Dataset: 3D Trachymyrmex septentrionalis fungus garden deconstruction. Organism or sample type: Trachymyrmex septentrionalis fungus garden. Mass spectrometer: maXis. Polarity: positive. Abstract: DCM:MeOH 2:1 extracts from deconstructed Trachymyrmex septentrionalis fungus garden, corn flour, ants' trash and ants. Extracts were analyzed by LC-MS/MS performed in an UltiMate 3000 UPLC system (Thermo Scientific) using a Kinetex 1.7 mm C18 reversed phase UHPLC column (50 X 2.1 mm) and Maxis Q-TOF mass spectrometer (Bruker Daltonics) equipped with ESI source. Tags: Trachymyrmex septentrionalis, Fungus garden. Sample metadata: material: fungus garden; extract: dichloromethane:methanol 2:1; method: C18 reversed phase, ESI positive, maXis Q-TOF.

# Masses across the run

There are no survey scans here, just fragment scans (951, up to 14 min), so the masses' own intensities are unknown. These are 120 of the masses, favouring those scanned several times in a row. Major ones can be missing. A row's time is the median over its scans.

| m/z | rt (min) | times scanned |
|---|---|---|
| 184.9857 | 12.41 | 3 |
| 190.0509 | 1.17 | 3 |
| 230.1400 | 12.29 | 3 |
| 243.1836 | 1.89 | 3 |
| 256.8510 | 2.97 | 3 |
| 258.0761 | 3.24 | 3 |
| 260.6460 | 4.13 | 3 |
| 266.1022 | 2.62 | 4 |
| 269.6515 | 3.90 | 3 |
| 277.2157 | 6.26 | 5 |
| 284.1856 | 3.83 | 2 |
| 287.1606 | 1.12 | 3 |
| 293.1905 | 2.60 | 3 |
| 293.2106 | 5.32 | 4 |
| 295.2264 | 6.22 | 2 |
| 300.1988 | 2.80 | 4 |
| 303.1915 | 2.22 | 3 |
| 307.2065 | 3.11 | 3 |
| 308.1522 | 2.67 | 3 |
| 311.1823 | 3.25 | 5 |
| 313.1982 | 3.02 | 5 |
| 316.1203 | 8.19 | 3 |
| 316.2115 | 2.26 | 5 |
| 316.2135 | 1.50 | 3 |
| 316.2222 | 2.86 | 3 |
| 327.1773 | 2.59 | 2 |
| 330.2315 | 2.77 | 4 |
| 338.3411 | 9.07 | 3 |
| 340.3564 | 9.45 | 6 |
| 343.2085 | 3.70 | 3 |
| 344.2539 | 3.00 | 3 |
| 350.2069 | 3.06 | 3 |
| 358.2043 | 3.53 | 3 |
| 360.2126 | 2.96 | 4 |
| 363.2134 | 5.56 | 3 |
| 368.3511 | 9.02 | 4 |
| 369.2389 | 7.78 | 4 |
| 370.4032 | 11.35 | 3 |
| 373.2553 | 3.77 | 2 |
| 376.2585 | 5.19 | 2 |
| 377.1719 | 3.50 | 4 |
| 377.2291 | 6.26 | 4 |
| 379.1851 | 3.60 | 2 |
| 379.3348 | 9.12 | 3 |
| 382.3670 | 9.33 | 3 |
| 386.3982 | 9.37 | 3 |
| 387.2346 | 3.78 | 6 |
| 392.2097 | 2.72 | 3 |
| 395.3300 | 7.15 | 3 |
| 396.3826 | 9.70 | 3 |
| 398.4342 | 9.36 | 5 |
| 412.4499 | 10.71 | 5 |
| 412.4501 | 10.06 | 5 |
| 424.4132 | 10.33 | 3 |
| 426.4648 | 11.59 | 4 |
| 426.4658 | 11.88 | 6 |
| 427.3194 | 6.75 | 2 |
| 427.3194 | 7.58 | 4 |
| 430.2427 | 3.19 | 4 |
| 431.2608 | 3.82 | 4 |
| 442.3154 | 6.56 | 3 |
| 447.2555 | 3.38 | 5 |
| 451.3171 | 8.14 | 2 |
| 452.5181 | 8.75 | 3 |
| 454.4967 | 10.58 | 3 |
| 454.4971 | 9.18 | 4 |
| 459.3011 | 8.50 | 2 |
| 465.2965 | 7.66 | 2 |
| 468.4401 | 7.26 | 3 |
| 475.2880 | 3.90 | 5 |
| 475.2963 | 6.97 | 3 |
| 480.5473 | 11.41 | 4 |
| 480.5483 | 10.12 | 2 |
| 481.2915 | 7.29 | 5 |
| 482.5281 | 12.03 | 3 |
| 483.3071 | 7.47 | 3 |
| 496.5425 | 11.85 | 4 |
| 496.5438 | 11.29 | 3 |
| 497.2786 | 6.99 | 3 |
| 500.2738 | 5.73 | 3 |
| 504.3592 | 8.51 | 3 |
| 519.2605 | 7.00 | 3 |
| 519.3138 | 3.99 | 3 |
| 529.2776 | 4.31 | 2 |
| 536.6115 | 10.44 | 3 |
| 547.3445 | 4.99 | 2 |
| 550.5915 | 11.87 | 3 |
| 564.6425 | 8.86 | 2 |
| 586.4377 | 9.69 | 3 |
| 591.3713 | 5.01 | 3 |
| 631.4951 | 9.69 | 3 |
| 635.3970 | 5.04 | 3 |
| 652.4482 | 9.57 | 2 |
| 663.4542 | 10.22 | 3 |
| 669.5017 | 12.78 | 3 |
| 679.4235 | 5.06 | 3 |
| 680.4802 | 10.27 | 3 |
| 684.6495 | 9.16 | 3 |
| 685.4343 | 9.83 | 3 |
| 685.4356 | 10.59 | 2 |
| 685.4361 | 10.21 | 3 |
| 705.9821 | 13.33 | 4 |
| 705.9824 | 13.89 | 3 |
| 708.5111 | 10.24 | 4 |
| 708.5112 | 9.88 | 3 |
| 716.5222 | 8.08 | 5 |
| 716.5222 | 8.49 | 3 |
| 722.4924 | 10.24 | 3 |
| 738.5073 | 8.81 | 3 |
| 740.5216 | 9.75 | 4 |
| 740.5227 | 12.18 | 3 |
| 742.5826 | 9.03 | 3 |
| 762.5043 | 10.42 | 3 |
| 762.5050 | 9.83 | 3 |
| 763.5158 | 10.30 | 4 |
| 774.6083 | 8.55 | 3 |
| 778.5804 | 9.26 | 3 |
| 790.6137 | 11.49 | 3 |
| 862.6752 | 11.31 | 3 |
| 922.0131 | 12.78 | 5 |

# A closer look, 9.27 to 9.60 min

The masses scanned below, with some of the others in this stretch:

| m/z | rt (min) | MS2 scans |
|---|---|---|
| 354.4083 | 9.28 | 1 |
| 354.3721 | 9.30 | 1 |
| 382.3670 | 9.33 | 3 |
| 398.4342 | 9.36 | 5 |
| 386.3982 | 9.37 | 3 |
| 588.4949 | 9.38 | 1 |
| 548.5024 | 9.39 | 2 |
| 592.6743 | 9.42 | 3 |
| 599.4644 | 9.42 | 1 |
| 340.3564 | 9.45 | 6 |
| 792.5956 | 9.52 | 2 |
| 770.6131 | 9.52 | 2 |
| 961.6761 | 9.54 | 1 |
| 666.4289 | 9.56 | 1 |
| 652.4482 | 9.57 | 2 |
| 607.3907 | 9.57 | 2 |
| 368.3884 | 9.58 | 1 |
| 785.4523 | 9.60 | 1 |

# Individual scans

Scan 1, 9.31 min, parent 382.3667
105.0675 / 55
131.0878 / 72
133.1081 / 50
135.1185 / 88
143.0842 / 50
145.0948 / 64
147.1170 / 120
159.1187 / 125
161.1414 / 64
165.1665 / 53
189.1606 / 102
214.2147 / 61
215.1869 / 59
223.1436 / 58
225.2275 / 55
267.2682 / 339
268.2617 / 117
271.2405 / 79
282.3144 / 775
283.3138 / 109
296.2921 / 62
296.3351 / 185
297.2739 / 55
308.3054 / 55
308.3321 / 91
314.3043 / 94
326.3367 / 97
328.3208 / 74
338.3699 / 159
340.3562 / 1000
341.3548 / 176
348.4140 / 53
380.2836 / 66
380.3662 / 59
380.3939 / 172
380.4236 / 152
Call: The ion is C24H48NO2+. This scan alone may not settle the call.

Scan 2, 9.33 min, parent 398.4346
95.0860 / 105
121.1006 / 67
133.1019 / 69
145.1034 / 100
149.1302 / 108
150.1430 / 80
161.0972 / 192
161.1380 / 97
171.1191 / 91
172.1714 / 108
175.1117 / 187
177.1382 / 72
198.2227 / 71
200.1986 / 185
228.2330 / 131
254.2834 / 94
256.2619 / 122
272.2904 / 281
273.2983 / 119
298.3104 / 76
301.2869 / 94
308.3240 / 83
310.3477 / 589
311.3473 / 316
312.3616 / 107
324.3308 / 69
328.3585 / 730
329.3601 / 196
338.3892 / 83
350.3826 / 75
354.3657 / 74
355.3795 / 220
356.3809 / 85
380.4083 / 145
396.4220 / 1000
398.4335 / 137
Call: Best ion formula, uncertain: C26H56NO+.

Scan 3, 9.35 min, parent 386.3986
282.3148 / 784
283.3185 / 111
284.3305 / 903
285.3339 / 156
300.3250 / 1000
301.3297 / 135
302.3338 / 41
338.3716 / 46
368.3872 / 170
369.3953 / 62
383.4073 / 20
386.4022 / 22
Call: Best ion formula, uncertain: C24H52NO2+. This ion alone may not settle the call. (p = 0.69).
Peak formulas, by exact mass: m/z 282.3148 C19H40N+; m/z 284.3305 C19H42N+; m/z 386.4022 C24H52NO2+ (precursor)

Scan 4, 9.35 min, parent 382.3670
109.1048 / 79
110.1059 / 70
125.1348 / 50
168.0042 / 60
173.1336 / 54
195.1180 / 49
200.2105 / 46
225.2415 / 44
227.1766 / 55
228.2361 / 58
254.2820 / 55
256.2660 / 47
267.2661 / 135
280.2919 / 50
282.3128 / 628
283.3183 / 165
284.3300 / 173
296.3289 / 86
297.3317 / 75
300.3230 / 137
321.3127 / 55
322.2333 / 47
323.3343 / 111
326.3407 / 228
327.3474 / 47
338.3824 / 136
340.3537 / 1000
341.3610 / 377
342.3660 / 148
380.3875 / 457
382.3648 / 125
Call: The ion is C24H48NO2+. This scan alone may not settle the call.

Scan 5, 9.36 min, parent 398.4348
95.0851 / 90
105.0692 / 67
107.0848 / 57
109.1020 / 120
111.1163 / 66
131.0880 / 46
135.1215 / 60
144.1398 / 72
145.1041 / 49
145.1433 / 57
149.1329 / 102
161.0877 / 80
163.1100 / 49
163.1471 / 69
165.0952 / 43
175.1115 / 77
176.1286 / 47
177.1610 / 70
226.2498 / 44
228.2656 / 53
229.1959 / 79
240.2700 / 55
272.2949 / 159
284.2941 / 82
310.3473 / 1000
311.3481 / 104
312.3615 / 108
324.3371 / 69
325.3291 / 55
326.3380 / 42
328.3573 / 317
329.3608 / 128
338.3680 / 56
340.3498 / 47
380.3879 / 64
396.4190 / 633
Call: Best ion formula, uncertain: C26H56NO+. (p = 0.78).
Candidates for C26H55NO [M+H]+, with the chance of each: 26-aminohexacosan-1-ol, NCCCCCCCCCCCCCCCCCCCCCCCCCCO 18%; 1-aminohexacosan-2-ol, CCCCCCCCCCCCCCCCCCCCCCCCC(O)CN 4%; not listed 78%
Peak formulas, by exact mass: m/z 95.0851 C7H11+; m/z 109.1020 C8H13+; m/z 111.1163 C8H15+; m/z 144.1398 C8H18NO+; m/z 240.2700 C16H34N+; m/z 272.2949 C17H38NO+; m/z 284.2941 C18H38NO+; m/z 310.3473 C21H44N+; m/z 312.3615 C21H46N+; m/z 328.3573 C21H46NO+

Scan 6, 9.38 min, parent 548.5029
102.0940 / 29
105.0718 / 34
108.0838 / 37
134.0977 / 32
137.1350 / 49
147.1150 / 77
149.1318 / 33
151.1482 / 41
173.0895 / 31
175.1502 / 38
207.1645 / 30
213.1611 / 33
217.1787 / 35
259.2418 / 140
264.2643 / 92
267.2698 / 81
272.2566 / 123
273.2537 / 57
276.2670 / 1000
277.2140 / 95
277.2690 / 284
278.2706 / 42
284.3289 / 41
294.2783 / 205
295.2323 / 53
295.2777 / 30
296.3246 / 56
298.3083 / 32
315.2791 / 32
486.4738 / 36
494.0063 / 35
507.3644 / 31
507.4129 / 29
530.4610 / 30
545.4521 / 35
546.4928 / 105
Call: The ion is C35H66NO3+. This scan alone may not settle the call.

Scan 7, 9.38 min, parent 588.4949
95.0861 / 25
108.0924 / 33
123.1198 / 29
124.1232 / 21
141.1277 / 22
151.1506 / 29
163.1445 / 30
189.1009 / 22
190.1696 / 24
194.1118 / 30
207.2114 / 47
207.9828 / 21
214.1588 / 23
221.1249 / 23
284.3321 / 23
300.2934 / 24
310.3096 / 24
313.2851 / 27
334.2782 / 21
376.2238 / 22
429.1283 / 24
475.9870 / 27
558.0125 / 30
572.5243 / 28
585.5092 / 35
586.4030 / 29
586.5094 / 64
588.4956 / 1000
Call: Best ion formula, uncertain: C35H67NNaO4+. This ion alone may not settle the call.

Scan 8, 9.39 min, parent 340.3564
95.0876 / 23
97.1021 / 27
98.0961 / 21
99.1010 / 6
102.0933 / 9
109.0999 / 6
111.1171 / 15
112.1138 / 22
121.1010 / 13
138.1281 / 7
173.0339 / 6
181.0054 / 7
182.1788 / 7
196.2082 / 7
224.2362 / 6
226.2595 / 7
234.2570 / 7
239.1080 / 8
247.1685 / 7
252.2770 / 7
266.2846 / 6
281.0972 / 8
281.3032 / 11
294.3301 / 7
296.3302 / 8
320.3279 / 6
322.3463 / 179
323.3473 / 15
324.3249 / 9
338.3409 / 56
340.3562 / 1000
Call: Likely formula C22H45NO ([M+H]+, ion C22H46NO+). (p = 0.87).
Candidates for C22H45NO [M+H]+, with the chance of each: 2-[[(Z)-icos-11-enyl]amino]ethanol, CCCCCCCCC=CCCCCCCCCCCNCCO 28%; 3-(nonadec-1-enylamino)propan-1-ol, CCCCCCCCCCCCCCCCCC=CNCCCO 6%; CCCCCCCCCCCCCCCCC1CCC(O)C(C)N1 (in silico) 3%; not listed 63%
Peak formulas, by exact mass: m/z 97.1021 C7H13+; m/z 98.0961 C6H12N+; m/z 111.1171 C8H15+; m/z 121.1010 C9H13+; m/z 296.3302 C20H42N+; m/z 322.3463 C22H44N+; m/z 340.3562 C22H46NO+ (precursor)

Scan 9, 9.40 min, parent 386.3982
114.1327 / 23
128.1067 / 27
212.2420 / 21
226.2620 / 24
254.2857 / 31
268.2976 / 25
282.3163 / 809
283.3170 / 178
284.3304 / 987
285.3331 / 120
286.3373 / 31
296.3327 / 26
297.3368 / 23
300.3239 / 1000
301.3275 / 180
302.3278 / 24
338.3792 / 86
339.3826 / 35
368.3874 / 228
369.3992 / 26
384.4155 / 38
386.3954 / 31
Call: Best ion formula, uncertain: C24H52NO2+. This ion alone may not settle the call. (p = 0.72).
Peak formulas, by exact mass: m/z 282.3163 C19H40N+; m/z 284.3304 C19H42N+; m/z 338.3792 C23H48N+

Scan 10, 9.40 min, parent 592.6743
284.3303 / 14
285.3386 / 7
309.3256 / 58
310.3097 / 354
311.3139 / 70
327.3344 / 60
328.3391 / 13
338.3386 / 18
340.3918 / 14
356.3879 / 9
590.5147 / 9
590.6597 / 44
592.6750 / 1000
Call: Best ion formula, uncertain: C41H86N+.

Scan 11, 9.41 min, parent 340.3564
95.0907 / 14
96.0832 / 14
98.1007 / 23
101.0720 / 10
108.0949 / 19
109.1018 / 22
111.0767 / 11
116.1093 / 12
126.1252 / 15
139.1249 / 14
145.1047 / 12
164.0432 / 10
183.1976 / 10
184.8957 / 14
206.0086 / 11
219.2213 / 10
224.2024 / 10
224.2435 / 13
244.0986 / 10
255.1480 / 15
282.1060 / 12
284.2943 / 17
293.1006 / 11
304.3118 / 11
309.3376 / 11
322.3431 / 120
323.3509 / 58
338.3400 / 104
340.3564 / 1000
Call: The ion is C22H46NO+.

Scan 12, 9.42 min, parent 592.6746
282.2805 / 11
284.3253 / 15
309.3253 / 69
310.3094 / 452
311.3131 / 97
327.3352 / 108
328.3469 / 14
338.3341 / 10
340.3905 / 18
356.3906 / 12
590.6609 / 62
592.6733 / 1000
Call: Best ion formula, uncertain: C41H86N+.

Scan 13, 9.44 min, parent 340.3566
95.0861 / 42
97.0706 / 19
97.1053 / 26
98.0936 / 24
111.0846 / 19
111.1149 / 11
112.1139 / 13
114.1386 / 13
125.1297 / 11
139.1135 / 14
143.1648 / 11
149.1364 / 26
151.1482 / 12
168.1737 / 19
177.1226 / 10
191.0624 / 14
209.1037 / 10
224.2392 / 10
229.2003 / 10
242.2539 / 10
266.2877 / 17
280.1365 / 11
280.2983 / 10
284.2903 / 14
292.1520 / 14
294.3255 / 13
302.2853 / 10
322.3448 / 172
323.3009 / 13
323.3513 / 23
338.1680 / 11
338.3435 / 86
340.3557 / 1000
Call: Fragments with one fitting formula: 95.0861 C7H11+.

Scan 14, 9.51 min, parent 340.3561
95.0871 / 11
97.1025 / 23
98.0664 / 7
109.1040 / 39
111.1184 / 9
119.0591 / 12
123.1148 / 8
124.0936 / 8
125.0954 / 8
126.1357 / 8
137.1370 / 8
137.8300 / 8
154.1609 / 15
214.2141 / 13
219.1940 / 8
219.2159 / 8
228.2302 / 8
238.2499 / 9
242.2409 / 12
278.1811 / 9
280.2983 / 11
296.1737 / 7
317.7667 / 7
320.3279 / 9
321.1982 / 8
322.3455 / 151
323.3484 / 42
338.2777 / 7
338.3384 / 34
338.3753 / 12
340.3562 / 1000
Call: Best ion formula, uncertain: C22H46NO+. This scan alone may not settle the call.

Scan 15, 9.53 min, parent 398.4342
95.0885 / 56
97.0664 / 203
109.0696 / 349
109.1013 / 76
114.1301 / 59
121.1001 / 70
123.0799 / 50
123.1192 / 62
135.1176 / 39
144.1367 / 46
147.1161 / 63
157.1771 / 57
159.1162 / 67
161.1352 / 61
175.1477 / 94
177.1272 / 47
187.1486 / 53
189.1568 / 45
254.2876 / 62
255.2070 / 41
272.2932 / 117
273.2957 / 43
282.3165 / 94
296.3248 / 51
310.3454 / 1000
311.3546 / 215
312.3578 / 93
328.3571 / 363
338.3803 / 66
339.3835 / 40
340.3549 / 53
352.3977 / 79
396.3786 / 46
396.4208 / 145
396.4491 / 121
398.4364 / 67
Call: Best ion formula, uncertain: C26H56NO+. This scan alone may not settle the call.

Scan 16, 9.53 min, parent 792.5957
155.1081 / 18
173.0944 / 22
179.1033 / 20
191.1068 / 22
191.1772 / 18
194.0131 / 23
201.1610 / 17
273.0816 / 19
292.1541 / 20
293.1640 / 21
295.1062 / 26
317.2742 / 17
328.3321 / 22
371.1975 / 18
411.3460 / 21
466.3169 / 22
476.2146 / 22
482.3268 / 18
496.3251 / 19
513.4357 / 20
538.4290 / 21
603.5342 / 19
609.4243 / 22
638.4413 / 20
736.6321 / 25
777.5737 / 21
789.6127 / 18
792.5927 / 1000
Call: Likely the lipid HexCer 38:2;O3 (C44H83NO9, [M+Na]+). This ion alone may not settle the call. (p = 0.88).
Peak formulas, by exact mass: m/z 155.1081 C9H15O2+; m/z 173.0944 C10H14NaO+; m/z 191.1068 C12H15O2+; m/z 293.1640 C16H23NO4+•; m/z 295.1062 C14H17NO6+•; m/z 317.2742 C21H35NO+•; m/z 482.3268 C27H46O7+•; m/z 496.3251 C25H47NNaO7+; m/z 777.5737 C43H80NNaO9+•; m/z 792.5927 C44H83NNaO9+ (precursor)

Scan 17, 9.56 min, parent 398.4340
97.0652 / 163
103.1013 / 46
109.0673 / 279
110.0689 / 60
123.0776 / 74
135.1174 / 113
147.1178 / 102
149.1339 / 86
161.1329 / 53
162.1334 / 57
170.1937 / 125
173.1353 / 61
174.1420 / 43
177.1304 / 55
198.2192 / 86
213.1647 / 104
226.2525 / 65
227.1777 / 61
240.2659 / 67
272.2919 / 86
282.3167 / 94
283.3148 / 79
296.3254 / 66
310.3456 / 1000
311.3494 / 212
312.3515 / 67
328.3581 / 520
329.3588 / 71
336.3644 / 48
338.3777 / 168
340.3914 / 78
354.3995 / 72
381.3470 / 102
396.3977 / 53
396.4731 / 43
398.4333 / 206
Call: Best ion formula, uncertain: C26H56NO+.

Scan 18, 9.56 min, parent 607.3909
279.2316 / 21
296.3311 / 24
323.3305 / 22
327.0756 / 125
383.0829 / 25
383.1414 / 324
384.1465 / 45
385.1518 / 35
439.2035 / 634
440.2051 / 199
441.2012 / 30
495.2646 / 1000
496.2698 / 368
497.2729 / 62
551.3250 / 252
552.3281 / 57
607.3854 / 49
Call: Best ion formula, uncertain: C38H56O4P+. This scan alone may not settle the call. (p = 0.76).
Peak formulas, by exact mass: m/z 383.1414 C22H24O4P+; m/z 439.2035 C26H32O4P+; m/z 495.2646 C30H40O4P+

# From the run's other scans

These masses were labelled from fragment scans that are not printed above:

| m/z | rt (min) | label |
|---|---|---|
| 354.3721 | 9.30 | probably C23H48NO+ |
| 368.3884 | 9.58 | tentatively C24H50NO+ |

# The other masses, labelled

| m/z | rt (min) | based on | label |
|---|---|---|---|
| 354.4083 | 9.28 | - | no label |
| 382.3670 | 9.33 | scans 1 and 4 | probably C24H48NO2+ |
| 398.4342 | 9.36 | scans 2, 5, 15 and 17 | tentatively C26H56NO+ |
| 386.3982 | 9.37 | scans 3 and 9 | tentatively C24H52NO2+ |
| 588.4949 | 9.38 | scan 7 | tentatively C35H67NNaO4+ |
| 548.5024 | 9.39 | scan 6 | probably C35H66NO3+ |
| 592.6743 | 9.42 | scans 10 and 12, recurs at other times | tentatively C41H86N+ (perhaps background, or a peak's tail) |
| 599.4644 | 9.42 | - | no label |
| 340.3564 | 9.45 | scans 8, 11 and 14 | probably C22H45NO [M+H]+ |
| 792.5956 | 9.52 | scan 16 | likely HexCer 38:2;O3, C44H83NO9 [M+Na]+ |
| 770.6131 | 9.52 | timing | probably [M+H]+ of the molecule that gives 792.5956 (likely HexCer 38:2;O3) |
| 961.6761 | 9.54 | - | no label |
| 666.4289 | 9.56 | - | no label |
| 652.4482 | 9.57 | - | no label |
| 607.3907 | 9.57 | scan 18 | tentatively C38H56O4P+ |
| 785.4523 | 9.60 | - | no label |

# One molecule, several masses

- At 9.52 min, 2 masses probably come from one molecule, likely HexCer 38:2;O3 (C44H83NO9): 792.5956 [M+Na]+ and 770.6131 [M+H]+.